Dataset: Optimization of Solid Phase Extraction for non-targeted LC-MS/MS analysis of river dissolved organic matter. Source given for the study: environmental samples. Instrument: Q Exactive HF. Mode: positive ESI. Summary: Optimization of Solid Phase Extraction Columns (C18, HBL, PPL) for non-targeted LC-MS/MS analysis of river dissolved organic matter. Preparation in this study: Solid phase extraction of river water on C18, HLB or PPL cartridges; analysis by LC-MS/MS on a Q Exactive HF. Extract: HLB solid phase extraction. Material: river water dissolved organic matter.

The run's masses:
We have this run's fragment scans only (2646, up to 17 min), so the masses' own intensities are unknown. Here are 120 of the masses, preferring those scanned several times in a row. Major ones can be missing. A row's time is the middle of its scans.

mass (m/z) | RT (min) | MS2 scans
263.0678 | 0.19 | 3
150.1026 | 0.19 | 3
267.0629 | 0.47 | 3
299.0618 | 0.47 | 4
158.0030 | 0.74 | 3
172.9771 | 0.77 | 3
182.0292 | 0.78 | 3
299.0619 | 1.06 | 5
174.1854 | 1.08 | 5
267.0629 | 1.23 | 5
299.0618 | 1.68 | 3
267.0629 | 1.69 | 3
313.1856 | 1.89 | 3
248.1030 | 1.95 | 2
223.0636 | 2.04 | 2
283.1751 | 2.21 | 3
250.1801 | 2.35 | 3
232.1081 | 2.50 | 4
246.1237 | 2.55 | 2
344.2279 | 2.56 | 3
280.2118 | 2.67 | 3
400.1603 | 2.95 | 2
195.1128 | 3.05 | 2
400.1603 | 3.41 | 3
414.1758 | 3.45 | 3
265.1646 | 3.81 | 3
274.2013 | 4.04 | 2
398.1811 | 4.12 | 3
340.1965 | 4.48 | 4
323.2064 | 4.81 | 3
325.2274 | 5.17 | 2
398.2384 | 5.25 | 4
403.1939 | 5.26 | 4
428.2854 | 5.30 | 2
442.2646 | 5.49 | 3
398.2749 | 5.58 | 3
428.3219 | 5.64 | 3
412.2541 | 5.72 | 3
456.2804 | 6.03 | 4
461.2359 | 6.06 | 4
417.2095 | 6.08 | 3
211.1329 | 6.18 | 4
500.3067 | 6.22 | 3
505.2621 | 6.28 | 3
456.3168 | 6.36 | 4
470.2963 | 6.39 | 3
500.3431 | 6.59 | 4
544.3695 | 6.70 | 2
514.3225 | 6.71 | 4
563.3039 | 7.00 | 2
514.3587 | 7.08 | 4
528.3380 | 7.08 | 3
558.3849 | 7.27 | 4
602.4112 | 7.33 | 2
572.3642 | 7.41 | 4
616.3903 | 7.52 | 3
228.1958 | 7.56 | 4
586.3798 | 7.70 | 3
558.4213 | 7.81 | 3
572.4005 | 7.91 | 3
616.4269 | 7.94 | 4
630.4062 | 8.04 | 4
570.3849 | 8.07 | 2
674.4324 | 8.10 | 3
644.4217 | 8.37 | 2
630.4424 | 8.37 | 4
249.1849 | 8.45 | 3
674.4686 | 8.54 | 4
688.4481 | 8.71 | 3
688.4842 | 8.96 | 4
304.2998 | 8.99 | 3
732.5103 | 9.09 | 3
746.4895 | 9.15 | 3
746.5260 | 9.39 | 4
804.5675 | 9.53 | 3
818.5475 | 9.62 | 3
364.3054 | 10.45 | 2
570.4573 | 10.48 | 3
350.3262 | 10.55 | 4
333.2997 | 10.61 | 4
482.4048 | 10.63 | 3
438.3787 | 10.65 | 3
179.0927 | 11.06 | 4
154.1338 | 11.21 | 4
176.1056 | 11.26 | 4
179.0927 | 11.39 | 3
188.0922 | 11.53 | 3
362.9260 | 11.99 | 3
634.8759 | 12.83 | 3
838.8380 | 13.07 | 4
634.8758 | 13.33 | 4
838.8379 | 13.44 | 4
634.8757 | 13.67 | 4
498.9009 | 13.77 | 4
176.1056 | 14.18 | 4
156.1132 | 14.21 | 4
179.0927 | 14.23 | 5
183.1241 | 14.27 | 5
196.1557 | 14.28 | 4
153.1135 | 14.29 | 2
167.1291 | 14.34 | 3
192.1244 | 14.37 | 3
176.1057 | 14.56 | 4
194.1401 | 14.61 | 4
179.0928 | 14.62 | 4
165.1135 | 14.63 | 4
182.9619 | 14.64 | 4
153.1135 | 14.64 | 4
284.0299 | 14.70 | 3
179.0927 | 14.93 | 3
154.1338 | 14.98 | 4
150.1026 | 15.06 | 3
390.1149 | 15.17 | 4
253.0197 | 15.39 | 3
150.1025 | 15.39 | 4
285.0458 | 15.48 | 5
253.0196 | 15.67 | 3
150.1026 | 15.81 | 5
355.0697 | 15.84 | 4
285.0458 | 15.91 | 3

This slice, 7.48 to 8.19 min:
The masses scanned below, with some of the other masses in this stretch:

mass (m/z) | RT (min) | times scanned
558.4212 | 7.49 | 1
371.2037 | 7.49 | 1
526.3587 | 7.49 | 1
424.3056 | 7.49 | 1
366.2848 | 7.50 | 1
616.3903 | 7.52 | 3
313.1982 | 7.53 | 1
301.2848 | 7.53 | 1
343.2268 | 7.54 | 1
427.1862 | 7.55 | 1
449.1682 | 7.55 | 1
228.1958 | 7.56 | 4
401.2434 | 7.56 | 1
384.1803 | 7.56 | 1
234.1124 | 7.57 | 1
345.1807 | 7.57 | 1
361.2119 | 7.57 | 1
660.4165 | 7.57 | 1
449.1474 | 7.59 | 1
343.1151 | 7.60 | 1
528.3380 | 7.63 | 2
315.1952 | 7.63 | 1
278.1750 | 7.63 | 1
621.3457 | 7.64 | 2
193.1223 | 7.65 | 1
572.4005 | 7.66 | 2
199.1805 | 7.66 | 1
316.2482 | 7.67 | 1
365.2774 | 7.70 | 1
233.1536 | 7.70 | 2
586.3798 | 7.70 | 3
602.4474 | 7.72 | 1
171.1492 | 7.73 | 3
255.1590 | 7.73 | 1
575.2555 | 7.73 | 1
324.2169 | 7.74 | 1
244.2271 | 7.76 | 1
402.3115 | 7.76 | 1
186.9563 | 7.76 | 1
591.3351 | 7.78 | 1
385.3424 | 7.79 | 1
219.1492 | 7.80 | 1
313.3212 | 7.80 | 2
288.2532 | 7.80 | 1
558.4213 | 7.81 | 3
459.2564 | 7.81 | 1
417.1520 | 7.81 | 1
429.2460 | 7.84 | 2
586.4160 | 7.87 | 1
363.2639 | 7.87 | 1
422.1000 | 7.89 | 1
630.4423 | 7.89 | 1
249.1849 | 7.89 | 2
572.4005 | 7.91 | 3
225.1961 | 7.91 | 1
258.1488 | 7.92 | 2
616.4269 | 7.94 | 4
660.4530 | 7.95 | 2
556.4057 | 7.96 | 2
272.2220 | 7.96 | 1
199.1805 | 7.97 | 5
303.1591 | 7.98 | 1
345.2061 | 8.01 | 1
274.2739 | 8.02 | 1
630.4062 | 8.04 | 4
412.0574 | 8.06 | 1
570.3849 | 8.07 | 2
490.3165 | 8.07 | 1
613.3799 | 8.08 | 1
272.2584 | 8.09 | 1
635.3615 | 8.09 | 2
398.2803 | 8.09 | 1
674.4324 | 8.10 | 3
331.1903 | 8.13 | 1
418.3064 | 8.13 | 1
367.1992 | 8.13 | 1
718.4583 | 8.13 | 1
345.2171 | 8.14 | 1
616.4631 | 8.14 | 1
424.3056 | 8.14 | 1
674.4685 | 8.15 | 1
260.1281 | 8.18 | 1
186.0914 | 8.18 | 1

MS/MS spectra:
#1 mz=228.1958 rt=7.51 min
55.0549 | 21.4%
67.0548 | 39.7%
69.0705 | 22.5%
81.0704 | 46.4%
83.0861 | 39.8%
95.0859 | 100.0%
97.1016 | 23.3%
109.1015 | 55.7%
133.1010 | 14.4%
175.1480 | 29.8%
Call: Composition C13H26NO2+; not identified further. Estimated probability 1.00. Likely class: Fatty Acyls.
Peaks:
55.0549 C4H7+
67.0548 C5H7+
69.0705 C5H9+
81.0704 C6H9+
83.0861 C6H11+
95.0859 C7H11+
97.1016 C7H13+
109.1015 C8H13+
133.1010 C10H13+
175.1480 C13H19+ (loss of 2 H2O + NH3)

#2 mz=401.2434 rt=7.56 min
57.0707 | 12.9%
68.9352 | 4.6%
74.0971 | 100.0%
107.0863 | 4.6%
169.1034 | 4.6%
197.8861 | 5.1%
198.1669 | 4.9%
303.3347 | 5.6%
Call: Ion formula probably C23H33N2O4+. This scan alone may not settle the call. Estimated probability 0.73.
Peaks:
57.0707 C4H9+
74.0971 C4H12N+
107.0863 C8H11+

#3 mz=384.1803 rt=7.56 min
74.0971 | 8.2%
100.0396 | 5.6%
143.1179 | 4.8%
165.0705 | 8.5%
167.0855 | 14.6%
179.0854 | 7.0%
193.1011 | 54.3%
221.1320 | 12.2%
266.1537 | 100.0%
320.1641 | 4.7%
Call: [M+H]+ of Sacubitrilat (C22H25NO5); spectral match. CC(CC(Cc1ccc(-c2ccccc2)cc1)NC(=O)CCC(=O)O)C(=O)O.
Peaks:
100.0396 C4H6NO2+
165.0705 C13H9+
167.0855 C13H11+ (piece *Cc1ccc(-c2ccccc2)cc1)
179.0854 C14H11+
193.1011 C15H13+
221.1320 C17H17+
266.1537 C18H20NO+
320.1641 C21H22NO2+ (loss of CH2O2 + H2O)

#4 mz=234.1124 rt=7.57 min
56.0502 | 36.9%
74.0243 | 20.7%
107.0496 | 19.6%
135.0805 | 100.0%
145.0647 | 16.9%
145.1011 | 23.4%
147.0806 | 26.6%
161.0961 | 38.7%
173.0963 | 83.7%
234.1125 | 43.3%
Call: Level 3: related to the [M+H]+ ion of Metaxalone, Cc1cc(C)cc(OCC2CNC(=O)O2)c1, with +C (+12.0000 Da). That gives C13H15NO3 ([M+H]+). The link is tentative.
Peaks:
56.0502 C3H6N+
74.0243 C2H4NO2+
107.0496 C7H7O+
135.0805 C9H11O+ (loss of C4H5NO2)
145.0647 C10H9O+ (loss of C3H7NO2)
145.1011 C11H13+ (loss of C2H3NO3)
147.0806 C10H11O+ (loss of C3H5NO2)
161.0961 C11H13O+ (loss of C2H3NO2)
173.0963 C12H13O+ (loss of CH3NO2)
234.1125 C13H16NO3+ (precursor)

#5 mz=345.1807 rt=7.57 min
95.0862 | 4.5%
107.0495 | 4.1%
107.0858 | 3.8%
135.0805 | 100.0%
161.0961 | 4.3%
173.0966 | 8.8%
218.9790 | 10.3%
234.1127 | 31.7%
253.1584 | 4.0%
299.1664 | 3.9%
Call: Composition C19H25N2O4+; not identified further. Estimated probability 0.97.
Peaks:
95.0862 C7H11+
107.0495 C7H7O+
135.0805 C9H11O+
161.0961 C11H13O+
173.0966 C12H13O+
234.1127 C13H16NO3+

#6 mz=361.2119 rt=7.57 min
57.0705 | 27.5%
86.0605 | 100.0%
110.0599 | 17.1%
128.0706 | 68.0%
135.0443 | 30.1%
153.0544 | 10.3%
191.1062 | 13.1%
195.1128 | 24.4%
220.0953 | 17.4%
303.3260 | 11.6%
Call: Composition C20H29N2O4+; not identified further. Estimated probability 0.96.
Peaks:
57.0705 C4H9+
86.0605 C4H8NO+
110.0599 C6H8NO+
128.0706 C6H10NO2+
135.0443 C8H7O2+
153.0544 C8H9O3+
191.1062 C12H15O2+
195.1128 C10H15N2O2+

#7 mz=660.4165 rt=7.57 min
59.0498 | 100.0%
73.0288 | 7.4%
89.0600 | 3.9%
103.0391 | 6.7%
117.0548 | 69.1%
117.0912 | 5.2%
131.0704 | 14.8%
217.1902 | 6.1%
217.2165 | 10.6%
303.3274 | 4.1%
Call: Likely formula C30H58O14 ([M+NH4]+, ion C30H62NO14+). Estimated probability 0.94. Likely class: Carboxylic acids and derivatives.
Peaks:
59.0498 C3H7O+
73.0288 C3H5O2+
103.0391 C4H7O3+
117.0548 C5H9O3+
117.0912 C6H13O2+
131.0704 C6H11O3+
217.2165 C13H29O2+
Candidates for C30H58O14 [M+NH4]+, with the chance of each:
CCOC(=O)CCOCCOCCOCCOCCOCCOCCOCCOCCOCCOCCC(=O)OC(C)(C)C (28%)
CCOC(=O)CCOCCOCCOCCOCCOCCOCCOCCOCCOCCOCCOC1CCCCO1 (6%)
CC(C)(C)OC(=O)COCCOCCOCCOCCOCCOCCOCCOCCOCCOCC(=O)OC(C)(C)C (5%)
other (61%)

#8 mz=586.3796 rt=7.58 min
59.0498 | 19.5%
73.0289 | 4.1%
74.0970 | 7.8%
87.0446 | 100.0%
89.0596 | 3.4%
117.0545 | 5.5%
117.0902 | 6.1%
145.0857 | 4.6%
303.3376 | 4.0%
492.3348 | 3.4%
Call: Likely formula C27H52O12 ([M+NH4]+, ion C27H56NO12+). This scan alone may not settle the call. Estimated probability 0.89.
Peaks:
59.0498 C3H7O+
73.0289 C3H5O2+
87.0446 C4H7O2+
117.0545 C5H9O3+
117.0902 C6H13O2+
145.0857 C7H13O3+

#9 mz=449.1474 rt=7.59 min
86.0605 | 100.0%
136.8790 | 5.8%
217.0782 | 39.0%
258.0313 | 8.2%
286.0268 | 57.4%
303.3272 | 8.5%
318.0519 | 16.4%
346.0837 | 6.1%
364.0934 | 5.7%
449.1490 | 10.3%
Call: Likely formula C22H25ClN2O6 ([M+H]+, ion C22H26ClN2O6+). Estimated probability 0.94.
Peaks:
86.0605 C4H8NO+
217.0782 C14H14Cl+
258.0313 C14H9ClNO2+
286.0268 C15H9ClNO3+
346.0837 C18H17ClNO4+
449.1490 C22H26ClN2O6+ (precursor)
Candidates for C22H25ClN2O6 [M+H]+, with the chance of each:
CCOC(=O)c1c(COCCNC(C)=O)nc(C)c(C(=O)OC)c1-c1ccccc1Cl (in silico) (20%)
other (80%)

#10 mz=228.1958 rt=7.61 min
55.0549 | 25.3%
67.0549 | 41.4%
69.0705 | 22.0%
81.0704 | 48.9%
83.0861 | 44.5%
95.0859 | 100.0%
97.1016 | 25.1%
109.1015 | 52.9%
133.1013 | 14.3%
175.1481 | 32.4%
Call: Composition C13H26NO2+; not identified further. Estimated probability 1.00.
Peaks:
55.0549 C4H7+
67.0549 C5H7+
69.0705 C5H9+
81.0704 C6H9+
83.0861 C6H11+
95.0859 C7H11+
97.1016 C7H13+
109.1015 C8H13+
133.1013 C10H13+
175.1481 C13H19+ (loss of 2 H2O + NH3)

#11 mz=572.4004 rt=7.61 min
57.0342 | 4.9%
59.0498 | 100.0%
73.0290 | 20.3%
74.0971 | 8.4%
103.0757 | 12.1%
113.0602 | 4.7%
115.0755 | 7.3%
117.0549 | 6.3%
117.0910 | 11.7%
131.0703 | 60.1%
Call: Likely formula C27H54O11 ([M+NH4]+, ion C27H58NO11+). Estimated probability 0.95.
Peaks:
57.0342 C3H5O+
59.0498 C3H7O+
73.0290 C3H5O2+
103.0757 C5H11O2+
113.0602 C6H9O2+
115.0755 C6H11O2+
117.0549 C5H9O3+
117.0910 C6H13O2+
131.0703 C6H11O3+
Candidates for C27H54O11 [M+NH4]+, with the chance of each:
CC(O)COC(C)COC(C)COC(C)COC(C)COC(C)COC(C)COC(C)COC(C)C(=O)O (in silico) (10%)
CC(O)COC(C)COC(C)COC(C)C(=O)OC(C)COC(C)COC(C)COC(C)COC(C)CO (8%)
CC(O)COC(C)COC(C)COC(C)COC(C)COC(C)COC(C)COC(C)COCCC(=O)O (7%)
other (75%)

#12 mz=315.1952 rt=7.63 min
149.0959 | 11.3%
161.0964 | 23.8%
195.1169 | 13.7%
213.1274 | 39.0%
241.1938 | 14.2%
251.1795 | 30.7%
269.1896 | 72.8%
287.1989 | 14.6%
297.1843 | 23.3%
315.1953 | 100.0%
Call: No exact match. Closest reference: 7-hydroxy-1,4a-dimethyl-9-oxo-7-propan-2-yl-2,3,4,4b,5,6,10,10a-octahydrophenanthrene-1-carboxylic acid, CC(C)C1(O)C=C2C(=O)CC3C(C)(C(=O)O)CCCC3(C)C2CC1 ([M+H-H2O]+ 317.2111), shifted by -2.0157 (-H2). That gives C20H27O3+. The link is tentative.
Peaks:
149.0959 C10H13O+
161.0964 C11H13O+
195.1169 C15H15+
213.1274 C15H17O+
251.1795 C19H23+ (loss of CH2O2 + H2O)
269.1896 C19H25O+ (loss of CH2O2)
297.1843 C20H25O2+ (loss of H2O)
315.1953 C20H27O3+ (precursor)

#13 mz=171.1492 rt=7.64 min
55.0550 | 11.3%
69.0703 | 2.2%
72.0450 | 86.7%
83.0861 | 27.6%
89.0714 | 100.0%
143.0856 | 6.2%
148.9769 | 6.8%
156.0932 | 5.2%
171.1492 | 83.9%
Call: Likely formula C9H18N2O ([M+H]+, ion C9H19N2O+). Estimated probability 0.90.
Peaks:
55.0550 C4H7+
72.0450 C3H6NO+ (loss of C6H13N)
83.0861 C6H11+ (loss of C3H8N2O)
89.0714 C3H9N2O+ (loss of C6H10)
171.1492 C9H19N2O+ (precursor)
Candidates for C9H18N2O [M+H]+, with the chance of each:
3-Cyclohexyl-1,1-dimethylurea, CN(C)C(=O)NC1CCCCC1 (24%)
other (76%)

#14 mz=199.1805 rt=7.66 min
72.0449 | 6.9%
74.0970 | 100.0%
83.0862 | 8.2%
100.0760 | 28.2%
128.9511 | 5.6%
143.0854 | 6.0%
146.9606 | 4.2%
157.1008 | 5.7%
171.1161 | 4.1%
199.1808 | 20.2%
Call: Likely formula C11H22N2O ([M+H]+, ion C11H23N2O+). Estimated probability 0.94. Likely class: Organic carbonic acids and derivatives.
Peaks:
72.0449 C3H6NO+
74.0970 C4H12N+
83.0862 C6H11+
100.0760 C5H10NO+ (loss of C6H13N)
199.1808 C11H23N2O+ (precursor)
Candidates for C11H22N2O [M+H]+, with the chance of each:
3-cyclohexyl-1,1-diethylurea, CCN(CC)C(=O)NC1CCCCC1 (20%)
other (80%)

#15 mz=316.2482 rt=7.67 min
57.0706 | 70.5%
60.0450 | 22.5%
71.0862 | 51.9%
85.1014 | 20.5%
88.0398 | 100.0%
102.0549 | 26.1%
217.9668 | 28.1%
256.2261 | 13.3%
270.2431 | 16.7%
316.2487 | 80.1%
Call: Composition C17H34NO4+; not identified further. Estimated probability 1.00. Likely class: Carboxylic acids and derivatives.
Peaks:
57.0706 C4H9+
60.0450 C2H6NO+
71.0862 C5H11+
85.1014 C6H13+
88.0398 C3H6NO2+
102.0549 C4H8NO2+
270.2431 C16H32NO2+ (loss of CH2O2)
316.2487 C17H34NO4+ (precursor)

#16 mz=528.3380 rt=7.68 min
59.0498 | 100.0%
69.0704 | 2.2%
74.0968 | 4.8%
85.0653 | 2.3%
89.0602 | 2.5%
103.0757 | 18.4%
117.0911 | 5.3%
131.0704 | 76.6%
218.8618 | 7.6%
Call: Likely formula C24H46O11 ([M+NH4]+, ion C24H50NO11+). Estimated probability 0.87.
Peaks:
59.0498 C3H7O+
103.0757 C5H11O2+
117.0911 C6H13O2+
131.0704 C6H11O3+

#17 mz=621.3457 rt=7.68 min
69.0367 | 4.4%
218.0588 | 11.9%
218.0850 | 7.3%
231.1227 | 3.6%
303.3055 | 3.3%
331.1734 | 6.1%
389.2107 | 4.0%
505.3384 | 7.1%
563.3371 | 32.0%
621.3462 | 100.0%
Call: Composition C28H54NaO13+; not identified further. This ion alone may not settle the call.

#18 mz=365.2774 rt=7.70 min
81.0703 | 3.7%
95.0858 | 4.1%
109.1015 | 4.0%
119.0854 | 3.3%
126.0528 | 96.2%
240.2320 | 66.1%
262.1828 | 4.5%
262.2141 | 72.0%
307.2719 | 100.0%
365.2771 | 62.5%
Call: [M+Na]+ of C19H38N2O3: Lauramidopropyl betaine, CCCCCCCCCCCC(=O)NCCC[N+](C)(C)CC(=O)[O-], or an isomer much like it. Estimated probability 0.94. Likely class: Carboxylic acids and derivatives.
Peaks:
95.0858 C7H11+
109.1015 C8H13+
126.0528 C4H9NNaO2+
240.2320 C15H30NO+
262.2141 C15H29NNaO+
307.2719 C17H36N2NaO+ (loss of C2H2O2)
365.2771 C19H38N2NaO3+ (precursor)

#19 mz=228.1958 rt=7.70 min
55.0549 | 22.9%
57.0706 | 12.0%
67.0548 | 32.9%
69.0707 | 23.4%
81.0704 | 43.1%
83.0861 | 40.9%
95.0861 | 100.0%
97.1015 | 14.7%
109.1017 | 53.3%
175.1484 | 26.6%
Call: Composition C13H26NO2+; not identified further. Estimated probability 1.00.
Peaks:
55.0549 C4H7+
57.0706 C4H9+
67.0548 C5H7+
69.0707 C5H9+
81.0704 C6H9+
83.0861 C6H11+
95.0861 C7H11+
97.1015 C7H13+
109.1017 C8H13+
175.1484 C13H19+ (loss of 2 H2O + NH3)

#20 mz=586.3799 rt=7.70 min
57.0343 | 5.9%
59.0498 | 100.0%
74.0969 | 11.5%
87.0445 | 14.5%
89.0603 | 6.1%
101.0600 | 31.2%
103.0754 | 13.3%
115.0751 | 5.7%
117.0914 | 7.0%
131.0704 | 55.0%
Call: Likely formula C27H52O12 ([M+NH4]+, ion C27H56NO12+). Estimated probability 0.91.
Peaks:
57.0343 C3H5O+
59.0498 C3H7O+
87.0445 C4H7O2+
89.0603 C4H9O2+
101.0600 C5H9O2+
103.0754 C5H11O2+
115.0751 C6H11O2+
117.0914 C6H13O2+
131.0704 C6H11O3+

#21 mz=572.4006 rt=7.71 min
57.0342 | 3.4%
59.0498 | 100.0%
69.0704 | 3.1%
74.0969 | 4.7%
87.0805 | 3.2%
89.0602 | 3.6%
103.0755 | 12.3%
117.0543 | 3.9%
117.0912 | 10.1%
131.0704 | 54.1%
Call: Likely formula C27H54O11 ([M+NH4]+, ion C27H58NO11+). Estimated probability 0.97.
Peaks:
59.0498 C3H7O+
103.0755 C5H11O2+
117.0912 C6H13O2+
131.0704 C6H11O3+
Candidates for C27H54O11 [M+NH4]+, with the chance of each:
CC(O)COC(C)COC(C)COC(C)COC(C)COC(C)COC(C)COC(C)COC(C)C(=O)O (in silico) (10%)
CC(O)COC(C)COC(C)COC(C)C(=O)OC(C)COC(C)COC(C)COC(C)COC(C)CO (8%)
CC(O)COC(C)COC(C)COC(C)COC(C)COC(C)COC(C)COC(C)COCCC(=O)O (7%)
other (75%)

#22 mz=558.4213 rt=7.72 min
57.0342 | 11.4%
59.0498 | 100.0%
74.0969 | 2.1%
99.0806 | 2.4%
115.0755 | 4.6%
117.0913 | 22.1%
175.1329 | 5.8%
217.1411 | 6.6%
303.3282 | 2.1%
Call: C27H56O10, seen as [M+NH4]+; assigned to PPG (9), CC(O)COC(C)COC(C)COC(C)COC(C)COC(C)COC(C)COC(C)COC(C)CO. Estimated probability 0.97. Likely class: Organooxygen compounds.
Peaks:
57.0342 C3H5O+
59.0498 C3H7O+
115.0755 C6H11O2+
117.0913 C6H13O2+
175.1329 C9H19O3+
Candidates for C27H56O10 [M+NH4]+, with the chance of each:
PPG (9), CC(O)COC(C)COC(C)COC(C)COC(C)COC(C)COC(C)COC(C)COC(C)CO (97%)
other (3%)

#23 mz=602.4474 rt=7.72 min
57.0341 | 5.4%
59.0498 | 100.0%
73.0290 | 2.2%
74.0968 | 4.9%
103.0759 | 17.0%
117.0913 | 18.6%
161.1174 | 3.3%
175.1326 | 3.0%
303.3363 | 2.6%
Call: Likely formula C29H60O11 ([M+NH4]+, ion C29H64NO11+). Estimated probability 0.93. Likely class: Organooxygen compounds.
Peaks:
57.0341 C3H5O+
59.0498 C3H7O+
103.0759 C5H11O2+
117.0913 C6H13O2+
Candidates for C29H60O11 [M+NH4]+, with the chance of each:
CC(O)COC(C)COC(C)COC(C)COC(C)COC(C)COC(C)COC(C)COC(C)COCCO (in silico) (13%)
CC(CO)OCC(C)OCC(C)OCC(C)OCC(C)OCC(C)OCC(C)OCC(C)OCC(C)OCCO (in silico) (9%)
CCOCC(O)COC(C)COC(C)COC(C)COC(C)COC(C)COC(C)COC(C)COC(C)CO (4%)
other (74%)

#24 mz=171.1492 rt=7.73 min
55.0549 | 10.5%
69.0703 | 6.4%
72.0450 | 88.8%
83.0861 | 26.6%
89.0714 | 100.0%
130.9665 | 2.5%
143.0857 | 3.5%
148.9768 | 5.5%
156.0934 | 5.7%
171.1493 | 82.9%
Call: Likely formula C9H18N2O ([M+H]+, ion C9H19N2O+). Estimated probability 0.90.
Peaks:
55.0549 C4H7+
69.0703 C5H9+
72.0450 C3H6NO+ (loss of C6H13N)
83.0861 C6H11+ (loss of C3H8N2O)
89.0714 C3H9N2O+ (loss of C6H10)
171.1493 C9H19N2O+ (precursor)
Candidates for C9H18N2O [M+H]+, with the chance of each:
3-Cyclohexyl-1,1-dimethylurea, CN(C)C(=O)NC1CCCCC1 (24%)
other (76%)

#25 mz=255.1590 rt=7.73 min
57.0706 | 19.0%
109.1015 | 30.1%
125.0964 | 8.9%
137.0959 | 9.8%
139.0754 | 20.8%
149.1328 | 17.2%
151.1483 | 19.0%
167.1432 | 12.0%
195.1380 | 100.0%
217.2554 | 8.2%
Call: Likely formula C14H22O4 ([M+H]+, ion C14H23O4+). Estimated probability 0.91.
Peaks:
57.0706 C4H9+
109.1015 C8H13+
125.0964 C8H13O+
137.0959 C9H13O+
139.0754 C8H11O2+
149.1328 C11H17+
151.1483 C11H19+
167.1432 C11H19O+ (loss of C3H4O3)
195.1380 C12H19O2+ (loss of C2H4O2)

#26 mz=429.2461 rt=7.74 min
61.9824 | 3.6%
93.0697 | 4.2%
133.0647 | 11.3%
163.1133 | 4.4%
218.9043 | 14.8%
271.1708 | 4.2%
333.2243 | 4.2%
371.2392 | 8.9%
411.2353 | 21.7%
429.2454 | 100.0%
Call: Mass differences fit H2O to 411.2353. By mass alone: 93.0697 C7H9+. No formula scored well. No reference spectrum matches.

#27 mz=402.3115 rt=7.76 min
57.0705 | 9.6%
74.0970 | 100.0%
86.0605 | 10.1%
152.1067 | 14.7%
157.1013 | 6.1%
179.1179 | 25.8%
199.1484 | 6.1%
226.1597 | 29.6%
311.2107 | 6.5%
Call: By mass alone: 157.1013 C12H13+, 152.1067 C9H14NO+, 86.0605 C4H8NO+. No formula scored well. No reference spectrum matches.

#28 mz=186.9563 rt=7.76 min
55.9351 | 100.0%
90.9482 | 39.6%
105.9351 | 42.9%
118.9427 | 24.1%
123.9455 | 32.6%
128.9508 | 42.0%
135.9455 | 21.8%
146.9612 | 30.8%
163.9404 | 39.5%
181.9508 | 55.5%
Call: Reads as inorganic or metal-containing ion. Estimated probability 0.80.

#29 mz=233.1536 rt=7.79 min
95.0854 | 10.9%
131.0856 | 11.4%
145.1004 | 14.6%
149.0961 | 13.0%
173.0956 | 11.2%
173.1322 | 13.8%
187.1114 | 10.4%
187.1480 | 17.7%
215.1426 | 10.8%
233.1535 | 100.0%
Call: Composition C15H21O2+; not identified further. Estimated probability 1.00.
Peaks:
95.0854 C7H11+
131.0856 C10H11+
145.1004 C11H13+ (loss of C4H8O2)
149.0961 C10H13O+ (loss of C5H8O)
173.0956 C12H13O+ (loss of C3H8O)
173.1322 C13H17+ (loss of C2H4O2)
187.1114 C13H15O+ (loss of C2H6O)
187.1480 C14H19+ (loss of CH2O2)
215.1426 C15H19O+ (loss of H2O)
233.1535 C15H21O2+ (precursor)

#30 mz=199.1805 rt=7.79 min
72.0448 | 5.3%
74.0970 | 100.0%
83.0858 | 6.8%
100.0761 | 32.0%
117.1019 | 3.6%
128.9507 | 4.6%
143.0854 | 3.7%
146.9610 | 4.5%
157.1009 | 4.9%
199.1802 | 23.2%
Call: Likely formula C11H22N2O ([M+H]+, ion C11H23N2O+). Estimated probability 0.95.
Peaks:
72.0448 C3H6NO+
74.0970 C4H12N+
83.0858 C6H11+
100.0761 C5H10NO+ (loss of C6H13N)
199.1802 C11H23N2O+ (precursor)
Candidates for C11H22N2O [M+H]+, with the chance of each:
3-cyclohexyl-1,1-diethylurea, CCN(CC)C(=O)NC1CCCCC1 (20%)
other (80%)

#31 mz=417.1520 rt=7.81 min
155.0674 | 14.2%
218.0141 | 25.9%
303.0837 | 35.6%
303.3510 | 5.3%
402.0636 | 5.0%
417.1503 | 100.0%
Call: Likely formula C20H26O8 ([M+Na]+, ion C20H26NaO8+). Estimated probability 0.72.
Peaks:
155.0674 C6H12NaO3+
303.0837 C14H16NaO6+
417.1503 C20H26NaO8+ (precursor)

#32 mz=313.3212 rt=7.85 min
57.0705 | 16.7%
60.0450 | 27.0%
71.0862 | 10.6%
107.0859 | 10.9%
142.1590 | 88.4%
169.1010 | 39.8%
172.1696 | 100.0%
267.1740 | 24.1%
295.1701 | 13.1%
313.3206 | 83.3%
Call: Likely formula C19H40N2O ([M+H]+, ion C19H41N2O+). Estimated probability 0.98.
Peaks:
57.0705 C4H9+
60.0450 C2H6NO+
71.0862 C5H11+
107.0859 C8H11+
142.1590 C9H20N+
172.1696 C10H22NO+
313.3206 C19H41N2O+ (precursor)

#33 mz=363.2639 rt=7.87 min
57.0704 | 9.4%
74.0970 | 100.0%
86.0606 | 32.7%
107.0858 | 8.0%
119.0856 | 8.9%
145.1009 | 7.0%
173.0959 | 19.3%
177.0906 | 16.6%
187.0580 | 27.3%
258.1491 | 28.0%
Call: By mass alone: 173.0959 C12H13O+, 145.1009 C11H13+, 119.0856 C9H11+, 107.0858 C8H11+. No formula scored well. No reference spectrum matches.

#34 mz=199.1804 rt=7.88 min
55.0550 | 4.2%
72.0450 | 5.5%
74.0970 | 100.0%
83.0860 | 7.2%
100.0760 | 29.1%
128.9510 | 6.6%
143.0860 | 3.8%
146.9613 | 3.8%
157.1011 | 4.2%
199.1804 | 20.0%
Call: Likely formula C11H22N2O ([M+H]+, ion C11H23N2O+). Estimated probability 0.94. Likely class: Organic carbonic acids and derivatives.
Peaks:
55.0550 C4H7+
72.0450 C3H6NO+
74.0970 C4H12N+
83.0860 C6H11+
100.0760 C5H10NO+ (loss of C6H13N)
199.1804 C11H23N2O+ (precursor)
Candidates for C11H22N2O [M+H]+, with the chance of each:
3-cyclohexyl-1,1-diethylurea, CCN(CC)C(=O)NC1CCCCC1 (20%)
other (80%)

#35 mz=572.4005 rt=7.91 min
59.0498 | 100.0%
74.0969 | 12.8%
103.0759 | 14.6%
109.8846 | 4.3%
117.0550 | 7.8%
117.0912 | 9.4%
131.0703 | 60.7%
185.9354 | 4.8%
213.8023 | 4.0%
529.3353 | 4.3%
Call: Likely formula C27H54O11 ([M+NH4]+, ion C27H58NO11+). Estimated probability 0.96.
Peaks:
59.0498 C3H7O+
103.0759 C5H11O2+
117.0550 C5H9O3+
117.0912 C6H13O2+
131.0703 C6H11O3+
Candidates for C27H54O11 [M+NH4]+, with the chance of each:
CC(O)COC(C)COC(C)COC(C)COC(C)COC(C)COC(C)COC(C)COC(C)C(=O)O (in silico) (10%)
CC(O)COC(C)COC(C)COC(C)C(=O)OC(C)COC(C)COC(C)COC(C)COC(C)CO (8%)
CC(O)COC(C)COC(C)COC(C)COC(C)COC(C)COC(C)COC(C)COCCC(=O)O (7%)
other (75%)

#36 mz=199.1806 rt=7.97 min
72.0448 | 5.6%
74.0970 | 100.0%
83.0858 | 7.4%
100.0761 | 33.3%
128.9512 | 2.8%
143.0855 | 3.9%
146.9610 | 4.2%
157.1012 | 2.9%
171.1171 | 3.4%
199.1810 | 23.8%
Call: Likely formula C11H22N2O ([M+H]+, ion C11H23N2O+). Estimated probability 0.95. Likely class: Organic carbonic acids and derivatives.
Peaks:
72.0448 C3H6NO+
74.0970 C4H12N+
83.0858 C6H11+
100.0761 C5H10NO+ (loss of C6H13N)
199.1810 C11H23N2O+ (precursor)
Candidates for C11H22N2O [M+H]+, with the chance of each:
3-cyclohexyl-1,1-diethylurea, CCN(CC)C(=O)NC1CCCCC1 (20%)
other (80%)

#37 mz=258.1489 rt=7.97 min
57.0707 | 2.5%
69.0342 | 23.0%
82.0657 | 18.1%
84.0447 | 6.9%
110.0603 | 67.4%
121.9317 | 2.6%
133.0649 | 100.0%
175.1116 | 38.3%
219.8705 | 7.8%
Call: Composition C16H20NO2+; not identified further. Estimated probability 0.99.
Peaks:
69.0342 C4H5O+
82.0657 C5H8N+
84.0447 C4H6NO+
110.0603 C6H8NO+
133.0649 C9H9O+
175.1116 C12H15O+ (loss of C4H5NO)

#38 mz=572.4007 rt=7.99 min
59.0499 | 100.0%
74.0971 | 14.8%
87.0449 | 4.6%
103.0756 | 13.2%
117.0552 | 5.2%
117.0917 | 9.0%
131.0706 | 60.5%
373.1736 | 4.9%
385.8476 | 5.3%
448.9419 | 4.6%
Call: Likely formula C27H54O11 ([M+NH4]+, ion C27H58NO11+). Estimated probability 0.96.
Peaks:
59.0499 C3H7O+
87.0449 C4H7O2+
103.0756 C5H11O2+
117.0552 C5H9O3+
117.0917 C6H13O2+
131.0706 C6H11O3+
Candidates for C27H54O11 [M+NH4]+, with the chance of each:
CC(O)COC(C)COC(C)COC(C)COC(C)COC(C)COC(C)COC(C)COC(C)C(=O)O (in silico) (10%)
CC(O)COC(C)COC(C)COC(C)C(=O)OC(C)COC(C)COC(C)COC(C)COC(C)CO (8%)
CC(O)COC(C)COC(C)COC(C)COC(C)COC(C)COC(C)COC(C)COCCC(=O)O (7%)
other (75%)

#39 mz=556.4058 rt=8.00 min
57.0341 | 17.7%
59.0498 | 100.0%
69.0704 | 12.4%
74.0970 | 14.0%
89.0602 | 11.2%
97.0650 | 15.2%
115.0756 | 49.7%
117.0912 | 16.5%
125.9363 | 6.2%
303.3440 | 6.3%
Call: Likely formula C27H54O10 ([M+NH4]+, ion C27H58NO10+). Estimated probability 0.92.
Peaks:
57.0341 C3H5O+
59.0498 C3H7O+
69.0704 C5H9+
89.0602 C4H9O2+
97.0650 C6H9O+
115.0756 C6H11O2+
117.0912 C6H13O2+
Candidates for C27H54O10 [M+NH4]+, with the chance of each:
CC(O)COC(C)COC(C)COC(C)COC(C)COC(C)COC(C)COC(C)COCC1CO1 (in silico) (11%)
CC(CO)OCC(C)OCC(C)OCC(C)OCC(C)OCC(C)OCC(C)OCC(C)OCC1CO1 (in silico) (3%)
other (86%)

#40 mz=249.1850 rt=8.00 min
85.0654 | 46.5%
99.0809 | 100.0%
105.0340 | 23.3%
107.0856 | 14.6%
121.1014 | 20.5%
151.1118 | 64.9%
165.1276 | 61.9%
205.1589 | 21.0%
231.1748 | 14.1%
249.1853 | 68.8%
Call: Composition C16H25O2+; not identified further. Estimated probability 0.99.
Peaks:
85.0654 C5H9O+
99.0809 C6H11O+
105.0340 C7H5O+
107.0856 C8H11+
121.1014 C9H13+
151.1118 C10H15O+ (loss of C6H10O)
165.1276 C11H17O+ (loss of C5H8O)
205.1589 C14H21O+ (loss of C2H4O)
231.1748 C16H23O+ (loss of H2O)
249.1853 C16H25O2+ (precursor)

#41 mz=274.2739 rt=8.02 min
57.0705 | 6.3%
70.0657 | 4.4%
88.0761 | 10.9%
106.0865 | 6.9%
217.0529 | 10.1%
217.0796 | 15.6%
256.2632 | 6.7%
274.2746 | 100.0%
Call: Composition C16H36NO2+; not identified further. Estimated probability 0.99.
Peaks:
57.0705 C4H9+
256.2632 C16H34NO+ (loss of H2O)
274.2746 C16H36NO2+ (precursor)

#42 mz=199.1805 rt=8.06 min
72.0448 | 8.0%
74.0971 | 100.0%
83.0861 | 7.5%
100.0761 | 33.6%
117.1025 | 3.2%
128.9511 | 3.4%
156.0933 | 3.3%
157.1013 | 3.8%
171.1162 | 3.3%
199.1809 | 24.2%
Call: Likely formula C11H22N2O ([M+H]+, ion C11H23N2O+). Estimated probability 0.94. Likely class: Organic carbonic acids and derivatives.
Peaks:
72.0448 C3H6NO+
74.0971 C4H12N+
83.0861 C6H11+
100.0761 C5H10NO+ (loss of C6H13N)
199.1809 C11H23N2O+ (precursor)
Candidates for C11H22N2O [M+H]+, with the chance of each:
3-cyclohexyl-1,1-diethylurea, CCN(CC)C(=O)NC1CCCCC1 (20%)
other (80%)

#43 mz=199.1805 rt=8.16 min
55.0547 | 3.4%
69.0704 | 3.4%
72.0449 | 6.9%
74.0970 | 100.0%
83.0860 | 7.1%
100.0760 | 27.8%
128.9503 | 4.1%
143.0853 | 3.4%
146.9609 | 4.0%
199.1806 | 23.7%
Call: Likely formula C11H22N2O ([M+H]+, ion C11H23N2O+). Estimated probability 0.95.
Peaks:
72.0449 C3H6NO+
74.0970 C4H12N+
83.0860 C6H11+
100.0760 C5H10NO+ (loss of C6H13N)
199.1806 C11H23N2O+ (precursor)
Candidates for C11H22N2O [M+H]+, with the chance of each:
3-cyclohexyl-1,1-diethylurea, CCN(CC)C(=O)NC1CCCCC1 (20%)
other (80%)

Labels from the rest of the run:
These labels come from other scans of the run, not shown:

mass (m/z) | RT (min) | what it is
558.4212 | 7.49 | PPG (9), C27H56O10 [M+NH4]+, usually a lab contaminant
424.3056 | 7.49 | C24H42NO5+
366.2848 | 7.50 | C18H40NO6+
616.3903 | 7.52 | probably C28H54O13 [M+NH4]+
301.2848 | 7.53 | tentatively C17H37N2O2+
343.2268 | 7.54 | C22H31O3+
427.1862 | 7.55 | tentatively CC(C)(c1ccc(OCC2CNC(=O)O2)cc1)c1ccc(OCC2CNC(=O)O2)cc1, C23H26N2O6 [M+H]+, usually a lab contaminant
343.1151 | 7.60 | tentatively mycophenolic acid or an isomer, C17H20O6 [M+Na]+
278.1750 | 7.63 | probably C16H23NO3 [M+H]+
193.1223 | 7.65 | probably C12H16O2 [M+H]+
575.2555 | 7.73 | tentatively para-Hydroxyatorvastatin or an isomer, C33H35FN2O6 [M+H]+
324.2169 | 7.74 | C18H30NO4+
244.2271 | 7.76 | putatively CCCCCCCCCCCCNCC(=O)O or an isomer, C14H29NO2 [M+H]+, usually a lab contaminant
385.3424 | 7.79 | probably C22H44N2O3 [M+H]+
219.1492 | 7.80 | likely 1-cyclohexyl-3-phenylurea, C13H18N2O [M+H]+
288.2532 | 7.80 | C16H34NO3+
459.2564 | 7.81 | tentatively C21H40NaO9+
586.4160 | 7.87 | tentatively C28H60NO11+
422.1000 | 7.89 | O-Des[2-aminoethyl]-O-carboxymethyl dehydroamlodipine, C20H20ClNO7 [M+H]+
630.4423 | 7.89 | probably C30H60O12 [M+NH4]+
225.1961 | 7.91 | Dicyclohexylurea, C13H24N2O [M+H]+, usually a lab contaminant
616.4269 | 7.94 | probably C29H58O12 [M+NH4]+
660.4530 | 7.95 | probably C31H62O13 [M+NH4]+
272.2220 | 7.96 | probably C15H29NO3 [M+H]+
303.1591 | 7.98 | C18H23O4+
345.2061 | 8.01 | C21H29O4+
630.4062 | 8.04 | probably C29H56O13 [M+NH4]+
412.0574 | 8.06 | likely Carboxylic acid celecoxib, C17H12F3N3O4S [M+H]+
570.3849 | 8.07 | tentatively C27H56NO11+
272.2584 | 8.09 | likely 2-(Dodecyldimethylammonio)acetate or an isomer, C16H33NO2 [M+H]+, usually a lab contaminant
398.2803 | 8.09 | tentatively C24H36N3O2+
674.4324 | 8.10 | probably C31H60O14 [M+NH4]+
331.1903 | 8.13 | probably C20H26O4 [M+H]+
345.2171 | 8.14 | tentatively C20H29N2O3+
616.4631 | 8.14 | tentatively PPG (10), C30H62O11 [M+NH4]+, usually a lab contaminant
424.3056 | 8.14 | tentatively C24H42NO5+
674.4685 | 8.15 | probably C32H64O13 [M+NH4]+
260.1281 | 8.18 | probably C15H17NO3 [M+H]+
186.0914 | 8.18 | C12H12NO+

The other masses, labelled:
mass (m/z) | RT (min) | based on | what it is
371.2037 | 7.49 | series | likely a PEG-type polymer or detergent, one of a series 44.026 Da apart in neutral mass
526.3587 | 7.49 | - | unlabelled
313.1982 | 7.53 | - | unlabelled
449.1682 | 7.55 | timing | probably [M+Na]+ of the molecule that gives 427.1862 (C23H26N2O6), usually a lab contaminant
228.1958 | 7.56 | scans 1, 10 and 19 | C13H26NO2+
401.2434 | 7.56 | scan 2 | tentatively C23H33N2O4+
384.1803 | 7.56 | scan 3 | putatively Sacubitrilat, C22H25NO5 [M+H]+
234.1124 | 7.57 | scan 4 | probably C13H15NO3 [M+H]+
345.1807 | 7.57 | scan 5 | C19H25N2O4+
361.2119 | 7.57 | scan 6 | C20H29N2O4+
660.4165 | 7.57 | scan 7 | probably C30H58O14 [M+NH4]+
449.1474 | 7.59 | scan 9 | probably C22H25ClN2O6 [M+H]+
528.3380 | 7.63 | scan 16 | probably C24H46O11 [M+NH4]+
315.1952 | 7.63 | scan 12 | C20H27O3+
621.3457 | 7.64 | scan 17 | probably C28H54NaO13+
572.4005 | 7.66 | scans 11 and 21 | probably C27H54O11 [M+NH4]+
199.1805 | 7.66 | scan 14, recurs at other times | probably C11H22N2O [M+H]+ (perhaps background, or a peak's tail)
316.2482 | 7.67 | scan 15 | C17H34NO4+
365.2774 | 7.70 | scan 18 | Lauramidopropyl betaine or an isomer, C19H38N2O3 [M+Na]+, usually a lab contaminant
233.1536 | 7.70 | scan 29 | C15H21O2+
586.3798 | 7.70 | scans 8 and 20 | probably C27H52O12 [M+NH4]+
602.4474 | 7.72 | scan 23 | probably C29H60O11 [M+NH4]+
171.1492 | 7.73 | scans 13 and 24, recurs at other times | probably C9H18N2O [M+H]+ (perhaps background, or a peak's tail)
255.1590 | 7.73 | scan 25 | probably C14H22O4 [M+H]+
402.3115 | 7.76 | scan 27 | unlabelled
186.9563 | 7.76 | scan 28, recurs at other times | probably an inorganic or metal-containing ion (perhaps background, or a peak's tail)
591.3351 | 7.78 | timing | probably [M+Na]+ of the molecule that gives 586.3798 (C27H52O12)
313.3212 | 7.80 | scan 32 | probably C19H40N2O [M+H]+
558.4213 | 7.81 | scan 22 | PPG (9), C27H56O10 [M+NH4]+, usually a lab contaminant
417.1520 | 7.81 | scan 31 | probably C20H26O8 [M+Na]+
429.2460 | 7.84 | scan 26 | unlabelled
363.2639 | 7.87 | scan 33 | unlabelled
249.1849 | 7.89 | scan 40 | C16H25O2+
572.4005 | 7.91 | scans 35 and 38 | probably C27H54O11 [M+NH4]+
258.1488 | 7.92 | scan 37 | C16H20NO2+
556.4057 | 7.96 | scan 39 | probably C27H54O10 [M+NH4]+
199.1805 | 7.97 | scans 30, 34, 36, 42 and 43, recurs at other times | probably C11H22N2O [M+H]+ (perhaps background, or a peak's tail)
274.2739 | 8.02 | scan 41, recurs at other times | C16H36NO2+ (perhaps background, or a peak's tail)
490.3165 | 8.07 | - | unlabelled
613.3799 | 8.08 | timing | probably [M+H]+ of the molecule that gives 630.4062 (C29H56O13)
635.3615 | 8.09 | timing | probably [M+Na]+ of the molecule that gives 630.4062 (C29H56O13)
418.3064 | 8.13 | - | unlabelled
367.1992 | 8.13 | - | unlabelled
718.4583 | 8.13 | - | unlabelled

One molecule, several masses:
- At 7.55 min, 2 masses probably come from one molecule, tentatively CC(C)(c1ccc(OCC2CNC(=O)O2)cc1)c1ccc(OCC2CNC(=O)O2)cc1 (C23H26N2O6), usually a lab contaminant: 427.1862 [M+H]+ and 449.1682 [M+Na]+.
- At 7.70 min, 2 masses probably come from one molecule, C27H52O12: 586.3798 [M+NH4]+ and 591.3351 [M+Na]+.
- At 8.04 min, 3 masses probably come from one molecule, C29H56O13: 630.4062 [M+NH4]+, 613.3799 [M+H]+ and 635.3615 [M+Na]+.